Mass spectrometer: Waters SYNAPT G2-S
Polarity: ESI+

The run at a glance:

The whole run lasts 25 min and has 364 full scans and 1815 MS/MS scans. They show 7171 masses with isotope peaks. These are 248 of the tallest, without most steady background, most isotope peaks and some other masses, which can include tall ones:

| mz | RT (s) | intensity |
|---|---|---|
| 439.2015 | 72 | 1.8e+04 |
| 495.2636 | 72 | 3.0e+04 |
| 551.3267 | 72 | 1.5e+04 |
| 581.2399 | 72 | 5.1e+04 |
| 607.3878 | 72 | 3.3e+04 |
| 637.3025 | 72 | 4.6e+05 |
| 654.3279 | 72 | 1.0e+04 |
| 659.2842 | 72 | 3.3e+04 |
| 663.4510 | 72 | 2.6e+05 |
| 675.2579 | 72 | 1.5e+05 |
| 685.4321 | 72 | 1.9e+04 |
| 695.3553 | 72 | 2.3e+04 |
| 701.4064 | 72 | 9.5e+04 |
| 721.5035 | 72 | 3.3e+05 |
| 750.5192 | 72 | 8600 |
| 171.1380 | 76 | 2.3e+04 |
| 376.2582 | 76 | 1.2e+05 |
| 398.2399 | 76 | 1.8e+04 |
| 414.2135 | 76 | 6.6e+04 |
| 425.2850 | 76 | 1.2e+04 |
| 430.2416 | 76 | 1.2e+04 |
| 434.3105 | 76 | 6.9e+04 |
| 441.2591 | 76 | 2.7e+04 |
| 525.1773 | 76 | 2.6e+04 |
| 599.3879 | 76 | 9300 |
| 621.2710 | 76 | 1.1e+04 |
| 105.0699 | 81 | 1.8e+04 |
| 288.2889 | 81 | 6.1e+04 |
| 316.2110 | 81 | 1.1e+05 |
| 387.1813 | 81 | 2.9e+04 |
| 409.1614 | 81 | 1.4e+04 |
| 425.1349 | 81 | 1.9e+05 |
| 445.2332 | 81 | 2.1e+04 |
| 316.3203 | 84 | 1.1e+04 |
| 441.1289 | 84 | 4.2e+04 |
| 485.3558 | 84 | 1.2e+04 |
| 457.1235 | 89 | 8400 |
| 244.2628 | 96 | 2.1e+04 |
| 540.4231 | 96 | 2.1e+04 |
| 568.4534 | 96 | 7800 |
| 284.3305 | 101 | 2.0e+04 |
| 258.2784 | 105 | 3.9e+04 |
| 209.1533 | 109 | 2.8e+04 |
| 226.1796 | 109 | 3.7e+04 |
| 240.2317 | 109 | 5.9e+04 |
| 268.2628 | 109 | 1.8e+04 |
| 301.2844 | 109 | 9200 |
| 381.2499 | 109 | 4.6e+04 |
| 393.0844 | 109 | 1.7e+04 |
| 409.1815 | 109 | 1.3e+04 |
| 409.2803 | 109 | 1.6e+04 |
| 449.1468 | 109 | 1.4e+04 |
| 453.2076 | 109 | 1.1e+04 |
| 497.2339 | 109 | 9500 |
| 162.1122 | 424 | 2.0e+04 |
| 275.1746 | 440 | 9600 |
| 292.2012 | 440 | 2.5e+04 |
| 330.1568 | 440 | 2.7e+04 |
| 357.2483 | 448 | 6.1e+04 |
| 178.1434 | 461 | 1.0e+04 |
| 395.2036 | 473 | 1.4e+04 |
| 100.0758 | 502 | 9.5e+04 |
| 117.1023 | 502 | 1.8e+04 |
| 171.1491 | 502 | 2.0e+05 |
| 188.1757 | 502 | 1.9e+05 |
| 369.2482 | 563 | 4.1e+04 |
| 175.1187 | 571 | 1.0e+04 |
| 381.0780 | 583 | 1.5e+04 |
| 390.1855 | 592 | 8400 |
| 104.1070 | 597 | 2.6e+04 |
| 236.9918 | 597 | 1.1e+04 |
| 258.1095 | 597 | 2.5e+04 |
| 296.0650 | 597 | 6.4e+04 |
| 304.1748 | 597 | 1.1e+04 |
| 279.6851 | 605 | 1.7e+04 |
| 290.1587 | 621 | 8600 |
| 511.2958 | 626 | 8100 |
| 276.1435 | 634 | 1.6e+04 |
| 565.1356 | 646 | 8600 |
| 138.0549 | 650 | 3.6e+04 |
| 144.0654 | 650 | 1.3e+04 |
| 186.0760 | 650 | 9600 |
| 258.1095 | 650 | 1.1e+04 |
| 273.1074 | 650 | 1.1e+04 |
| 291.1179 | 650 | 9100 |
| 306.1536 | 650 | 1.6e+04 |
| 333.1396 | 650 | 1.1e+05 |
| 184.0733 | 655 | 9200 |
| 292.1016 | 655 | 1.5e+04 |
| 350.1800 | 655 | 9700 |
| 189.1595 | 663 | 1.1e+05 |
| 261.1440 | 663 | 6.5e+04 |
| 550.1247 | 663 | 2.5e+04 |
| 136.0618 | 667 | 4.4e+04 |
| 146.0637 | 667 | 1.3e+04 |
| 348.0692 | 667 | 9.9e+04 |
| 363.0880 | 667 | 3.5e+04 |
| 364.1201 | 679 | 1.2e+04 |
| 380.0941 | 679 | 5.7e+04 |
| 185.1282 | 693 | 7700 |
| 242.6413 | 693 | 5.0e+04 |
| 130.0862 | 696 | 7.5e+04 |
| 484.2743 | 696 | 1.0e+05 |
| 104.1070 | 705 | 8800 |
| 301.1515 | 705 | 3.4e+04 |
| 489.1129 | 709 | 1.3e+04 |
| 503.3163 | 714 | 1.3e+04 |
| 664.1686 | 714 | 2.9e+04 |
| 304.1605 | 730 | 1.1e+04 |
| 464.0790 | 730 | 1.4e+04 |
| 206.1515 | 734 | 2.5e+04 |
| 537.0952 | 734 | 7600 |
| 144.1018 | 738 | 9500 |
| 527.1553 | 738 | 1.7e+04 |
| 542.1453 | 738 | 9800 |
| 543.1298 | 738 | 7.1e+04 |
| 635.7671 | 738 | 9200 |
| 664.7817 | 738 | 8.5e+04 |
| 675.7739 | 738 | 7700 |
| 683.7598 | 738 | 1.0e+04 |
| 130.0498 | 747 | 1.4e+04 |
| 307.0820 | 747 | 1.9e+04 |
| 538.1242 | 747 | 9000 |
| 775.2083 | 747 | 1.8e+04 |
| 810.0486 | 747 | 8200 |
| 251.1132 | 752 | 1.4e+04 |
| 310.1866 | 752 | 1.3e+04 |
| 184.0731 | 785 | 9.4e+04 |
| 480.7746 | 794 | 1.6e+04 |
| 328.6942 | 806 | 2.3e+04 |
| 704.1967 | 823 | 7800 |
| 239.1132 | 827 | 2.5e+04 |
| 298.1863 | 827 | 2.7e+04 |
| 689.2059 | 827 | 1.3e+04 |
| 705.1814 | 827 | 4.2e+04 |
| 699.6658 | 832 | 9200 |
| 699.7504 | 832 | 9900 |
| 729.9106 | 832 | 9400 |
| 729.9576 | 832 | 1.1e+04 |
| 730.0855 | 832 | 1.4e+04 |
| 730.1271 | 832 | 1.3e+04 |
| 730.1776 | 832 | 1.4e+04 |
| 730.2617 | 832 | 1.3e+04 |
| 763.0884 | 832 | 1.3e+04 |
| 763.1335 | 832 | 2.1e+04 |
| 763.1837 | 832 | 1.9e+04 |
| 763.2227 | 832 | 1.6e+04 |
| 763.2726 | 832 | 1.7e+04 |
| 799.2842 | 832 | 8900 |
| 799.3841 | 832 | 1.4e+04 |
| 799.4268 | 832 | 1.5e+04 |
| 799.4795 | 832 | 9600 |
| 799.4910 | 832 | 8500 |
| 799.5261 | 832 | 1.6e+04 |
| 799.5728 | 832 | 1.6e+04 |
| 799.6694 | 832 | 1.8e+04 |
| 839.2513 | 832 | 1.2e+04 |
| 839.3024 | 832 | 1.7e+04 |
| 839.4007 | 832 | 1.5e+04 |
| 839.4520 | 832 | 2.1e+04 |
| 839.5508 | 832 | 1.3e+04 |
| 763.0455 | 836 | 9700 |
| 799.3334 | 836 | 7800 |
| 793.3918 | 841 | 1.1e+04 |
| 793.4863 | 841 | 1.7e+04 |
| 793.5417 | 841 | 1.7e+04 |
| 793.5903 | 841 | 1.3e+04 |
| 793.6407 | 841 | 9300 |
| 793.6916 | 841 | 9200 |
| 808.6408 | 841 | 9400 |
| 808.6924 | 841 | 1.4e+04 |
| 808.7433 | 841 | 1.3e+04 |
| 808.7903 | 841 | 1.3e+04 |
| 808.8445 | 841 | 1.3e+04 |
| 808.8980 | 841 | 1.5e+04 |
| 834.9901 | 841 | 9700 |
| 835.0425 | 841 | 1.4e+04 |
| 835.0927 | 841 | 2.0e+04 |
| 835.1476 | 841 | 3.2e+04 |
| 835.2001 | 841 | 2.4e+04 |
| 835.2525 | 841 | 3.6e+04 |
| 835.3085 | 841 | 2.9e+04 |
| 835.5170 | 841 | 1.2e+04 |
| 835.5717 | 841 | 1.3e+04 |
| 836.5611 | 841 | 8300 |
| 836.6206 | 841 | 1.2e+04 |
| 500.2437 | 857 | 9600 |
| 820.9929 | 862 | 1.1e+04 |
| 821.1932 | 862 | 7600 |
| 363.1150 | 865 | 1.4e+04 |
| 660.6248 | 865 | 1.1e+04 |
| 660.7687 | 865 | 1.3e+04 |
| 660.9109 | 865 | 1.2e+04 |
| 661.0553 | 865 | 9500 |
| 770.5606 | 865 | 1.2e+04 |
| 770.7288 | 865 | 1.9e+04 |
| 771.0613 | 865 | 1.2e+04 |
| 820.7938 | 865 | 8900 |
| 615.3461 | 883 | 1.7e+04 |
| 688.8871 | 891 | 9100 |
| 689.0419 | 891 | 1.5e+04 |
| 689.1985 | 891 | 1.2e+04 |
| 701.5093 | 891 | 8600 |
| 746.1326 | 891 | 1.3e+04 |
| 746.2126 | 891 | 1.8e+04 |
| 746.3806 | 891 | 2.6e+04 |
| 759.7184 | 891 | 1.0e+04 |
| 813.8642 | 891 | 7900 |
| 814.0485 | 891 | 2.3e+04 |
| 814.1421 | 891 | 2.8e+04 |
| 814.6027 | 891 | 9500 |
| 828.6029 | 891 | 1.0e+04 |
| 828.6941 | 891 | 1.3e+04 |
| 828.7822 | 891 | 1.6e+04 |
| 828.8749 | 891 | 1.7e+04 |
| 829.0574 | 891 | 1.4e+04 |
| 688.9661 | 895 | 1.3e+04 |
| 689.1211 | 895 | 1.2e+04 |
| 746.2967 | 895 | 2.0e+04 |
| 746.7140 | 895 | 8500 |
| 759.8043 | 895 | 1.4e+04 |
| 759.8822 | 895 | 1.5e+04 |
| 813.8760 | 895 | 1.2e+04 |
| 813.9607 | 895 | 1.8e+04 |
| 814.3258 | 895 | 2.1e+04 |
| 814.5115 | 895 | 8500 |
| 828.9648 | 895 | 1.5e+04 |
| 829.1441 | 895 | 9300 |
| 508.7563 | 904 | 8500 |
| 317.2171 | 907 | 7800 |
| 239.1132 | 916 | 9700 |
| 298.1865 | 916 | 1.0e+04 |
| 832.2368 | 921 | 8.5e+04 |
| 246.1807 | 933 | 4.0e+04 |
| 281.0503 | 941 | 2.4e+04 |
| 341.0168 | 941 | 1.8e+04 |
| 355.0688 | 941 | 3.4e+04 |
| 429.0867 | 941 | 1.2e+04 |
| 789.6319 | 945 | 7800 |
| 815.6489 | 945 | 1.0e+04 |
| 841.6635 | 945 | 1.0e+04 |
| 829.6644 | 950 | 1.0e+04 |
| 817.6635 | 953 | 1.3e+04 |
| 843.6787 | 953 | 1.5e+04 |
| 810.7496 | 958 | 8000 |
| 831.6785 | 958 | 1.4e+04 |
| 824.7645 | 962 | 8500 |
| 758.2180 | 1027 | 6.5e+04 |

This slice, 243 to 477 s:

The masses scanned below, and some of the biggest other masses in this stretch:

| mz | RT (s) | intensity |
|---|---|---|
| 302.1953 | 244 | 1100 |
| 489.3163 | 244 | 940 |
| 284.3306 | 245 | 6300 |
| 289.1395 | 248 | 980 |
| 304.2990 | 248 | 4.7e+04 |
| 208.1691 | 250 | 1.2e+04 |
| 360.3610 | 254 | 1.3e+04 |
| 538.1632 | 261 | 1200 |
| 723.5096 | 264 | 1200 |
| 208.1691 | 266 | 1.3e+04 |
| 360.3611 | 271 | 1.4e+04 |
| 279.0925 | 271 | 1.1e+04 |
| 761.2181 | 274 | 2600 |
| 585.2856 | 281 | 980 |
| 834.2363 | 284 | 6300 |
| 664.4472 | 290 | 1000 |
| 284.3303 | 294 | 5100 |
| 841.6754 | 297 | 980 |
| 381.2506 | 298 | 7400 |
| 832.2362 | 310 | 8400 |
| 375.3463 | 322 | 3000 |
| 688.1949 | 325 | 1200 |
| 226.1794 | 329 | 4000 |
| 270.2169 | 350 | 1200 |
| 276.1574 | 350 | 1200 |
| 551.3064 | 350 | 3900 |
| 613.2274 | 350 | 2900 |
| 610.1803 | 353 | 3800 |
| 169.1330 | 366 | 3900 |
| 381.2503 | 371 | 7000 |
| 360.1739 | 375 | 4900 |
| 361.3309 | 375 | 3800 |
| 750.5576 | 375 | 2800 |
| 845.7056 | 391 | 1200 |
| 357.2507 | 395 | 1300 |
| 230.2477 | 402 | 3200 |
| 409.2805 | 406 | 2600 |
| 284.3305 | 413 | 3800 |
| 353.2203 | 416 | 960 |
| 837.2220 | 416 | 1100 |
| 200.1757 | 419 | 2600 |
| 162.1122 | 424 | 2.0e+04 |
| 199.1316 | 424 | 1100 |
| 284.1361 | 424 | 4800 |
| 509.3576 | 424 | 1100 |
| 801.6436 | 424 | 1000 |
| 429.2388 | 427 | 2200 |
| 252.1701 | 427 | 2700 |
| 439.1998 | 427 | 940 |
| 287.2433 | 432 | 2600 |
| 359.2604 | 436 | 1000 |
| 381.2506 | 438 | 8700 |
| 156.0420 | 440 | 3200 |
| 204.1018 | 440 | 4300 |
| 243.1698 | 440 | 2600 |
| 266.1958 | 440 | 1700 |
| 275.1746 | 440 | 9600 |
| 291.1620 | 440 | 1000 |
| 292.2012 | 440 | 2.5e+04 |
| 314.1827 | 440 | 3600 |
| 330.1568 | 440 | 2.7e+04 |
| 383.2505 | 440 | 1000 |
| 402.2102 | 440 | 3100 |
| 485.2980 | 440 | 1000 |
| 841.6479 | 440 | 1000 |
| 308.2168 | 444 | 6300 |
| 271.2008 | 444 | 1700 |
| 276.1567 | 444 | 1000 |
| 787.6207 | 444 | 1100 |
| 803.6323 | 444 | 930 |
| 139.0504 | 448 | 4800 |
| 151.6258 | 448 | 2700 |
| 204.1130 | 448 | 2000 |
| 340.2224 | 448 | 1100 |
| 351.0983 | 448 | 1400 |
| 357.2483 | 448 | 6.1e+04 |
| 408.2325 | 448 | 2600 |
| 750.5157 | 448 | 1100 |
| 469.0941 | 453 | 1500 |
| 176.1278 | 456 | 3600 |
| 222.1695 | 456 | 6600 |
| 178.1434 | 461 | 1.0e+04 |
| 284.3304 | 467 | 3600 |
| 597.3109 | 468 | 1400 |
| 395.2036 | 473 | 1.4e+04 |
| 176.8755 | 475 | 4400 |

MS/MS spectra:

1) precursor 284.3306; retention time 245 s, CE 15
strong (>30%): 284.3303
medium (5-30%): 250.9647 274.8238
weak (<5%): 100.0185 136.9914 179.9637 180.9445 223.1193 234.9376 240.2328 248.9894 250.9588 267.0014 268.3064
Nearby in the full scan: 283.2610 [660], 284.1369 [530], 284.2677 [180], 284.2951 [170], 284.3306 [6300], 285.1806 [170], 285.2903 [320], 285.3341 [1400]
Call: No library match. Formula: undetermined.

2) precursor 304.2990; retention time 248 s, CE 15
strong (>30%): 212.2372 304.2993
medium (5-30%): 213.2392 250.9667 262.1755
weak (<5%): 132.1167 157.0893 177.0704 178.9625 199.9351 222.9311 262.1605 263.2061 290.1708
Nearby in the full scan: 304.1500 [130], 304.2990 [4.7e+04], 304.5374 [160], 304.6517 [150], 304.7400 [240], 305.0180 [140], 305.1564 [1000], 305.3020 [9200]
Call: Tentatively Benzododecinium, CCCCCCCCCCCC[N+](C)(C)Cc1ccccc1 or a related isomer (C21H38N, [M]+). Class: Benzene and substituted derivatives. A better scan would help confirm this.
Fragment ions:
  212.2372: C14H30N+ (C7H8 lost)
  304.2993: precursor

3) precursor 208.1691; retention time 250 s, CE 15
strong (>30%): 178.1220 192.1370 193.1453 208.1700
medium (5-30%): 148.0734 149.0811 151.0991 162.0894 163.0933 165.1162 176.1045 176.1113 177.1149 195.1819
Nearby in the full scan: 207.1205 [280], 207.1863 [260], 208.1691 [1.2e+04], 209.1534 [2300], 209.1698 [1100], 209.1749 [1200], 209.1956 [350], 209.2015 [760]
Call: Tentative composition C13H22NO+. A better scan would help confirm this.

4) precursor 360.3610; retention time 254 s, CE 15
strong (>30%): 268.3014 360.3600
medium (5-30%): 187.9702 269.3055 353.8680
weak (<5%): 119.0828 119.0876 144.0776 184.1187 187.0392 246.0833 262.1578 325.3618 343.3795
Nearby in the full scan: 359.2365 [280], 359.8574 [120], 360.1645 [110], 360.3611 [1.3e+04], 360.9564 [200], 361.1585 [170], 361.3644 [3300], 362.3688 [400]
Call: Ion formula C25H46N+; adduct and structure open. A better scan would help confirm this.

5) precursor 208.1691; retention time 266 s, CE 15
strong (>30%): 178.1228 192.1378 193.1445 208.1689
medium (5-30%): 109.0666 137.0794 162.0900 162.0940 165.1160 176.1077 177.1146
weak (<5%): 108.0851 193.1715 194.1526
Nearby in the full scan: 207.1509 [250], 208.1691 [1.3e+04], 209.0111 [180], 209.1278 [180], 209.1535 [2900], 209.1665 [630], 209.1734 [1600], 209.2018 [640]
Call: C13H22NO+; most likely C13H21NO as [M+H]+. No structure assigned. A better scan would help confirm this.
Fragment ions:
  178.1228: C11H16NO+ (C2H6 lost)
  192.1378: C12H18NO+ (CH4 lost)
  208.1689: precursor

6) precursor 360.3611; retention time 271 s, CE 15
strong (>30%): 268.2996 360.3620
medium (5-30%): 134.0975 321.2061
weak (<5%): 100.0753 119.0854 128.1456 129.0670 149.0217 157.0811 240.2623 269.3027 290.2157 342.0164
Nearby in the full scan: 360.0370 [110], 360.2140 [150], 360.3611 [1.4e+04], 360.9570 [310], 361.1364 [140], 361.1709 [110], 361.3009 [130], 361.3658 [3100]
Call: Tentatively Cetalkonium, CCCCCCCCCCCCCCCC[N+](C)(C)Cc1ccccc1 or a related isomer (C25H46N, [M]+).
Fragment ions:
  119.0854: C9H11+
  268.2996: C18H38N+ (C7H8 lost)
  360.3620: precursor

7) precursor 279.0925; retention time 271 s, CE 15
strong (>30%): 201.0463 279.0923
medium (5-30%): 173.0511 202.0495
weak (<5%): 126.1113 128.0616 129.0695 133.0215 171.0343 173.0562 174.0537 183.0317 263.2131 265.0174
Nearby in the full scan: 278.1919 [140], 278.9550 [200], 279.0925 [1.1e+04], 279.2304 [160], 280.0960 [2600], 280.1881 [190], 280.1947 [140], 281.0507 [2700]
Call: [M+H]+ of C18H15OP; best candidate, uncertain: Triphenylphosphine oxide, O=P(c1ccccc1)(c1ccccc1)c1ccccc1. Class: Benzene and substituted derivatives. A better scan would help confirm this.
Structure candidates for C18H15OP [M+H]+, most likely first:
  Triphenylphosphine oxide, O=P(c1ccccc1)(c1ccccc1)c1ccccc1 0.69
  other 0.31
Fragment ions:
  201.0463: C12H10OP+ (C6H6 lost)
  279.0923: precursor

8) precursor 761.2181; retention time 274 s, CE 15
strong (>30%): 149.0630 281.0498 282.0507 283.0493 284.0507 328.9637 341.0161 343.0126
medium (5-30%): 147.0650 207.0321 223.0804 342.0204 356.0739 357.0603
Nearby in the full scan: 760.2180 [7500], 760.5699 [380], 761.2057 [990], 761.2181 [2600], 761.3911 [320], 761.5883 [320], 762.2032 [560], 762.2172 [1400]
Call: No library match. Formula: undetermined. Small ions: 147.0650 C6H11O4+. The spectrum may be mixed.

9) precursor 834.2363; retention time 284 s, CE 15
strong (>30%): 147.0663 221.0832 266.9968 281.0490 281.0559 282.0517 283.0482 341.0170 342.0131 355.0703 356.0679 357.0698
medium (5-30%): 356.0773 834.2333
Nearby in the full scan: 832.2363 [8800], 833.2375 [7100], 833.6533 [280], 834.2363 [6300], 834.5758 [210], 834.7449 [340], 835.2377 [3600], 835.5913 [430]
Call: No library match. Formula: undetermined. Small ions: 147.0663 C7H7N4+.

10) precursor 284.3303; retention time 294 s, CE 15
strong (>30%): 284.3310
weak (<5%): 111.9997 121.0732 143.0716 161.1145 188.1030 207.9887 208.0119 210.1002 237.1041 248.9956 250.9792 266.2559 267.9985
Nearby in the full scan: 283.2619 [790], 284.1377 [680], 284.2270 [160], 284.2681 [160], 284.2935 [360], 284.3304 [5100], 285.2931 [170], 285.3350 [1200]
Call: Tentative composition C19H42N+.

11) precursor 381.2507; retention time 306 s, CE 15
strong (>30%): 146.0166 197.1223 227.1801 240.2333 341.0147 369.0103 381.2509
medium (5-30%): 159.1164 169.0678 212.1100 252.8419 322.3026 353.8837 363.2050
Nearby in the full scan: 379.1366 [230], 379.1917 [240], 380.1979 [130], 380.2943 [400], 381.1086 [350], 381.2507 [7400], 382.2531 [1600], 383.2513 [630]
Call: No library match. Formula: undetermined. Losses from the precursor: C2H8NO4P to 240.2333. Small ions: 159.1164 C12H15+.

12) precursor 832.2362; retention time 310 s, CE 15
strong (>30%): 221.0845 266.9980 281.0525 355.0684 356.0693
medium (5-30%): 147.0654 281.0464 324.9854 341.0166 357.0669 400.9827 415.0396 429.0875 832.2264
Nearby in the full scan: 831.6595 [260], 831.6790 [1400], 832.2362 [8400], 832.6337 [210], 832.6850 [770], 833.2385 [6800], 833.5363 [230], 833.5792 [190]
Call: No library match. Formula: undetermined. Small ions: 147.0654 C6H11O4+.

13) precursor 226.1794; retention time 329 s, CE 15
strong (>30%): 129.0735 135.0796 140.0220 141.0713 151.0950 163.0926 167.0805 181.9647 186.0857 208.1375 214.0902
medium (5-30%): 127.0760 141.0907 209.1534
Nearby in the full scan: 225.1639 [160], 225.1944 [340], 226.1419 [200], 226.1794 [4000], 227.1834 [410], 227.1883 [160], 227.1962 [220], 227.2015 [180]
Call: Tentative composition C13H24NO2+. This ion alone may not settle the call. Much of the strong signal is not assigned to this ion.

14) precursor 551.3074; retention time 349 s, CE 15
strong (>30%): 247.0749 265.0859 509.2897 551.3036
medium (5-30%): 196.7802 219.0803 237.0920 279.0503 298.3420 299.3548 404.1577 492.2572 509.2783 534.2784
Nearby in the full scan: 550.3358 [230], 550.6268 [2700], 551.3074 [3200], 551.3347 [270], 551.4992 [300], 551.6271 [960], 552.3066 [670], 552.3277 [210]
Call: Tentative composition C28H39N8O4+. A better scan would help confirm this. The spectrum may be mixed.

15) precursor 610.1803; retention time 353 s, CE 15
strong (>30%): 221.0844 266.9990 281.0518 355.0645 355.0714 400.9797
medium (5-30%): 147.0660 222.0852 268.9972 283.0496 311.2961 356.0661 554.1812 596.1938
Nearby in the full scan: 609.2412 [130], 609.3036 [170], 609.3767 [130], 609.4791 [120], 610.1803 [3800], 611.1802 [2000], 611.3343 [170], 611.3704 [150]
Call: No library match. Formula: undetermined. Small ions: 147.0660 C7H7N4+.

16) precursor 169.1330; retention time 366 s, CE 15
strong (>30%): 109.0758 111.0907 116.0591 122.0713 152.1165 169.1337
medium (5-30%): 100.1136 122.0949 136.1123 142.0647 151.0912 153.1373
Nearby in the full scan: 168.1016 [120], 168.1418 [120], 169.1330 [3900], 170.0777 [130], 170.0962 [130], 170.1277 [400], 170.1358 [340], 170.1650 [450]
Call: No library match. Formula: undetermined. Small ions: 136.1123 C9H14N+, 109.0758 C6H9N2+.

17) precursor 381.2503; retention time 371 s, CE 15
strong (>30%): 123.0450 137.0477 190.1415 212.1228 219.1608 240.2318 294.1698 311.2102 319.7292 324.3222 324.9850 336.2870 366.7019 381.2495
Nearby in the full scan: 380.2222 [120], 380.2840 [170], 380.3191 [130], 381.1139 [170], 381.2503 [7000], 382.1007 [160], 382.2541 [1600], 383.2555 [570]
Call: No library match. Formula: undetermined. Losses from the precursor: C2H8NO4P to 240.2318.

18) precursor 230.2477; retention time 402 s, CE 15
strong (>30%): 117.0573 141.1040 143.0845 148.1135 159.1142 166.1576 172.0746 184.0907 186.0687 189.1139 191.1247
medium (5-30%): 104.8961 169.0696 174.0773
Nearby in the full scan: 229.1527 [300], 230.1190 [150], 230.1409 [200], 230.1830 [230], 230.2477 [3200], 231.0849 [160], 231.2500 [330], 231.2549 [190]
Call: Tentative composition C14H32NO+. A better scan would help confirm this. Much of the strong signal is not assigned to this ion.

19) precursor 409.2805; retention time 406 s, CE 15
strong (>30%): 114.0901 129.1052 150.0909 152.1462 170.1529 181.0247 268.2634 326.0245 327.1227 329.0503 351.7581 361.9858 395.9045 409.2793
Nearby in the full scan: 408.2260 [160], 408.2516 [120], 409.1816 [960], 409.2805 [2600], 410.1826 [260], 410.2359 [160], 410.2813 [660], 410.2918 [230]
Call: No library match. Formula: undetermined. Small ions: 150.0909 C9H12NO+.

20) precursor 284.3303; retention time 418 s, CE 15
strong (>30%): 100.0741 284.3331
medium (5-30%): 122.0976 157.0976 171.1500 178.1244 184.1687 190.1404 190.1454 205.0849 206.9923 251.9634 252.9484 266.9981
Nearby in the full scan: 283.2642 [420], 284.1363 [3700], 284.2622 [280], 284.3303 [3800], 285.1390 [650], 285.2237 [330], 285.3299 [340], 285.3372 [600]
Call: Tentative composition C19H42N+. Much of the strong signal is not assigned to this ion. The spectrum may be mixed.

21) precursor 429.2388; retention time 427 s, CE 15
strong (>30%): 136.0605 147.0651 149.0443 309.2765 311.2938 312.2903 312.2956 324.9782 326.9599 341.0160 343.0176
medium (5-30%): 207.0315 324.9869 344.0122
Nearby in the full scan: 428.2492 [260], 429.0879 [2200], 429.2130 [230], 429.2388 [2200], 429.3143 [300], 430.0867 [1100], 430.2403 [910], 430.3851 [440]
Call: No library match. Formula: undetermined. Small ions: 149.0443 C5H9O5+, 147.0651 C6H11O4+. The spectrum may be mixed.

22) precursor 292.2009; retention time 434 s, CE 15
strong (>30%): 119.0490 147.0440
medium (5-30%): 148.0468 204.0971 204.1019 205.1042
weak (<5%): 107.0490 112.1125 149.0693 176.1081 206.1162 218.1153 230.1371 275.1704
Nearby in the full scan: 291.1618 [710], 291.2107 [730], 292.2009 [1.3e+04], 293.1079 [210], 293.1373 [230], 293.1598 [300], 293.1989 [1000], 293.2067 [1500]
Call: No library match. Candidate ion formulas, none certain: C16H26N3O2+ 0.50. Top candidate: [M+H]+ of C16H25N3O2. If C16H26N3O2+: assigned product ions: 204.1019 C12H14NO2+, 147.0440 C9H7O2+, 119.0490 C8H7O+.

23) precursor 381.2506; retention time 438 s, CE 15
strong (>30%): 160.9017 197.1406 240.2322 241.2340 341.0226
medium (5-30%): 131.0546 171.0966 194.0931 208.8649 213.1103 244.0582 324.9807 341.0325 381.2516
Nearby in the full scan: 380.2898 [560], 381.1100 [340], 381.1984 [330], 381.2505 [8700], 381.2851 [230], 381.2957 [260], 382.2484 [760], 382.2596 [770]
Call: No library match. Formula: undetermined. Losses from the precursor: C2H8NO4P to 240.2322.

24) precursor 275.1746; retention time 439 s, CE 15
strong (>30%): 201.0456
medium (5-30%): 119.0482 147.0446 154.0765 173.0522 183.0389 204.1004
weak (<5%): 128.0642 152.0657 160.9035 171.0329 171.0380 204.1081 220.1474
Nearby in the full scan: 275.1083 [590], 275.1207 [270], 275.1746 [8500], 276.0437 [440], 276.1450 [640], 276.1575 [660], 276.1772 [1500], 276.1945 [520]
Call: Ion formula C16H23N2O2+; adduct and structure open. This ion alone may not settle the call. Much of the strong signal is not assigned to this ion.

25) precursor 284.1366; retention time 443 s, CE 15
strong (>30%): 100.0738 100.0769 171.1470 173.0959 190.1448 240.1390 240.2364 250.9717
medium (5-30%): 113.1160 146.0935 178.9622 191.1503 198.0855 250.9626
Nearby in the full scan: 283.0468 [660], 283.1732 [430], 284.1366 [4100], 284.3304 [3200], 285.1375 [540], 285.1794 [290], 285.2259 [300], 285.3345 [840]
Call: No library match. Formula: undetermined. The spectrum may be mixed.

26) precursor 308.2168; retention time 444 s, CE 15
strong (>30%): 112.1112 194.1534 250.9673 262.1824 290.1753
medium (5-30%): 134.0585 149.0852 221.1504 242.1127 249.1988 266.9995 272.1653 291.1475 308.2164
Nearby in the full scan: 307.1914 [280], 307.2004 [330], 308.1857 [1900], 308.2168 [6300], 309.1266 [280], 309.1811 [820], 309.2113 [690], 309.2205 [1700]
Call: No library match. Formula: undetermined.

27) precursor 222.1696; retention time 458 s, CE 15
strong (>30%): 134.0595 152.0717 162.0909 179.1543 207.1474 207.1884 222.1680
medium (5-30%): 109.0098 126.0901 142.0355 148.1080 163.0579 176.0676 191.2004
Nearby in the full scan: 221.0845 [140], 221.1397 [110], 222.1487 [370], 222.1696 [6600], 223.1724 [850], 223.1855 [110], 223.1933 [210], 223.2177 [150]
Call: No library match. Formula: undetermined. Small ions: 148.1080 C5H14N3O2+.

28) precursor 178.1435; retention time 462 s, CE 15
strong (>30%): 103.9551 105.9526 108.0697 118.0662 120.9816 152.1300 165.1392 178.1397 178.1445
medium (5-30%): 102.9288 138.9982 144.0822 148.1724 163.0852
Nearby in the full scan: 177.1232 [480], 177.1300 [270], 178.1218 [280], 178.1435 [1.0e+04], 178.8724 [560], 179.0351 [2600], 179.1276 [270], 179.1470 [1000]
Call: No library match. Formula: undetermined.

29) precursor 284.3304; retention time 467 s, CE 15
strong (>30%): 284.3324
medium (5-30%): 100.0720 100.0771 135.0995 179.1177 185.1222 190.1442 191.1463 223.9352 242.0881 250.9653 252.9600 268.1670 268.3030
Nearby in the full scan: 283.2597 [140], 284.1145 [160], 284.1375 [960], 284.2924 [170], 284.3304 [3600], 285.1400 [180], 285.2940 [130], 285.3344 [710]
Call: Tentative composition C19H42N+.

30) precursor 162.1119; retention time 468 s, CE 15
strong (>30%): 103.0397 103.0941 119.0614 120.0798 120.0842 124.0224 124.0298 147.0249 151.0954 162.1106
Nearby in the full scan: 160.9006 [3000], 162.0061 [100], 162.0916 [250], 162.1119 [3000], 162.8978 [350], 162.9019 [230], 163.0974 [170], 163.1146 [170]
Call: Tentative composition C7H16NO3+. Much of the strong signal is not assigned to this ion.

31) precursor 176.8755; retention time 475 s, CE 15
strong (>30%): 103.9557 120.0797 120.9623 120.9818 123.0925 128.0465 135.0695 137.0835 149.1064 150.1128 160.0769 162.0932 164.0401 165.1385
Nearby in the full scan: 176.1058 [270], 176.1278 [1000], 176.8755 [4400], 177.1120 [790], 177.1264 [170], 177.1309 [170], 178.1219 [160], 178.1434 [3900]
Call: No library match. Formula: undetermined.

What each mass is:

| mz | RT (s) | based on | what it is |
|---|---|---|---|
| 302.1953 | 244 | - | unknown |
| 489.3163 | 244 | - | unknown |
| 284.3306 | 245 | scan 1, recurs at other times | unknown (perhaps background, or a peak's tail) |
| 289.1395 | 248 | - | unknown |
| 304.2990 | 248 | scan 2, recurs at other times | tentatively Benzododecinium or an isomer, C21H38N [M]+, usually a lab contaminant (perhaps background, or a peak's tail) |
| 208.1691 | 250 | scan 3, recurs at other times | tentatively C13H22NO+ (perhaps background, or a peak's tail) |
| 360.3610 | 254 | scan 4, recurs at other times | probably C25H46N+ (perhaps background, or a peak's tail) |
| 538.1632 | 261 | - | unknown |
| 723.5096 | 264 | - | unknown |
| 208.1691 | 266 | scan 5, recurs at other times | probably C13H21NO [M+H]+ (perhaps background, or a peak's tail) |
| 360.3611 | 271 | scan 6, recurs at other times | tentatively Cetalkonium or an isomer, C25H46N [M]+, usually a lab contaminant (perhaps background, or a peak's tail) |
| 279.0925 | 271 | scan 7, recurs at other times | tentatively Triphenylphosphine oxide, C18H15OP [M+H]+, usually a lab contaminant (perhaps background, or a peak's tail) |
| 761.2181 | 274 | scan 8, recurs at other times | unknown (perhaps background, or a peak's tail) |
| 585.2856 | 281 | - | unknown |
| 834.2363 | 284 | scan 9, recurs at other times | unknown (perhaps background, or a peak's tail) |
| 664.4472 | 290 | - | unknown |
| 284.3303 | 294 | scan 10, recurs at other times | tentatively C19H42N+ (perhaps background, or a peak's tail) |
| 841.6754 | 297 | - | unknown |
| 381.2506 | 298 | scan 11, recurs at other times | unknown (perhaps background, or a peak's tail) |
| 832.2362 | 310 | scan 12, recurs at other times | unknown (perhaps background, or a peak's tail) |
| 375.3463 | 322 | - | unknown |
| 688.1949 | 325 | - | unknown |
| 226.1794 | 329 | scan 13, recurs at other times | tentatively C13H24NO2+ (the spectrum may be mixed) (perhaps background, or a peak's tail) |
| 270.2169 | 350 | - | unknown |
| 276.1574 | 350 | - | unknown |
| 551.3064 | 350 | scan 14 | tentatively C28H39N8O4+ (the spectrum may be mixed) |
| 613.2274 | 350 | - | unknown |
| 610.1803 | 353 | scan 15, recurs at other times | unknown (perhaps background, or a peak's tail) |
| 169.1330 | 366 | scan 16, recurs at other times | unknown (perhaps background, or a peak's tail) |
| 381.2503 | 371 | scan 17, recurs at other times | unknown (perhaps background, or a peak's tail) |
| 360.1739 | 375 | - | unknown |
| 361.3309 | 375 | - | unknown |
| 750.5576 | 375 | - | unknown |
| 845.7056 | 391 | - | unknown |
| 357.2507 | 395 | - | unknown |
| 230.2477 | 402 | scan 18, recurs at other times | tentatively C14H32NO+ (the spectrum may be mixed) (perhaps background, or a peak's tail) |
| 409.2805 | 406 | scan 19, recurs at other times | unknown (perhaps background, or a peak's tail) |
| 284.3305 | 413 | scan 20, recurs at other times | tentatively C19H42N+ (the spectrum may be mixed) (perhaps background, or a peak's tail) |
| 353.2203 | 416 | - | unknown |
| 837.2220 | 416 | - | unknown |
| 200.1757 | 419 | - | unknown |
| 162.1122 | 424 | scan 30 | tentatively C7H16NO3+ (the spectrum may be mixed) |
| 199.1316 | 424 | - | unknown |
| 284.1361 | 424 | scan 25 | unknown |
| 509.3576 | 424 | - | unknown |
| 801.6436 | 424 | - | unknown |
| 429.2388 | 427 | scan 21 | unknown |
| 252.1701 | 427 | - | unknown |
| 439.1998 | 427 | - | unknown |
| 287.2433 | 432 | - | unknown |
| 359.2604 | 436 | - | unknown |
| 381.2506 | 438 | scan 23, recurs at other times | unknown (perhaps background, or a peak's tail) |
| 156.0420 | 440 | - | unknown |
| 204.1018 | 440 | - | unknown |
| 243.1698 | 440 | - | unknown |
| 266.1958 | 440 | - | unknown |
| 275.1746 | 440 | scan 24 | probably C16H23N2O2+ (the spectrum may be mixed) |
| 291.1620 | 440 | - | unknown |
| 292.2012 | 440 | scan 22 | unknown |
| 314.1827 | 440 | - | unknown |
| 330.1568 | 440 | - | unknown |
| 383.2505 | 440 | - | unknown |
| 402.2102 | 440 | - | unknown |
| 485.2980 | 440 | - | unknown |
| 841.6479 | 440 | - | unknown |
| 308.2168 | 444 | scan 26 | unknown |
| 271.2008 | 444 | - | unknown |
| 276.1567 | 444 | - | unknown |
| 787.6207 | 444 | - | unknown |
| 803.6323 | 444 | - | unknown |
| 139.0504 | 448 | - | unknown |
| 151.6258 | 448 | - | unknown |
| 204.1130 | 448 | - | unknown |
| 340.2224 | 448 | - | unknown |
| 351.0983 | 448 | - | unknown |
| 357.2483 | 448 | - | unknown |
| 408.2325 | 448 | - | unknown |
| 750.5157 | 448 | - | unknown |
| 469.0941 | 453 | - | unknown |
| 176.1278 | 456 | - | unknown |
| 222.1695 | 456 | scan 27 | unknown |
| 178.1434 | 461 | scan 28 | unknown |
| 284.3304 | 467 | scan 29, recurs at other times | tentatively C19H42N+ (perhaps background, or a peak's tail) |
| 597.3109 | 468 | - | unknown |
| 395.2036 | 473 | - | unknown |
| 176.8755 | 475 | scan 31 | unknown |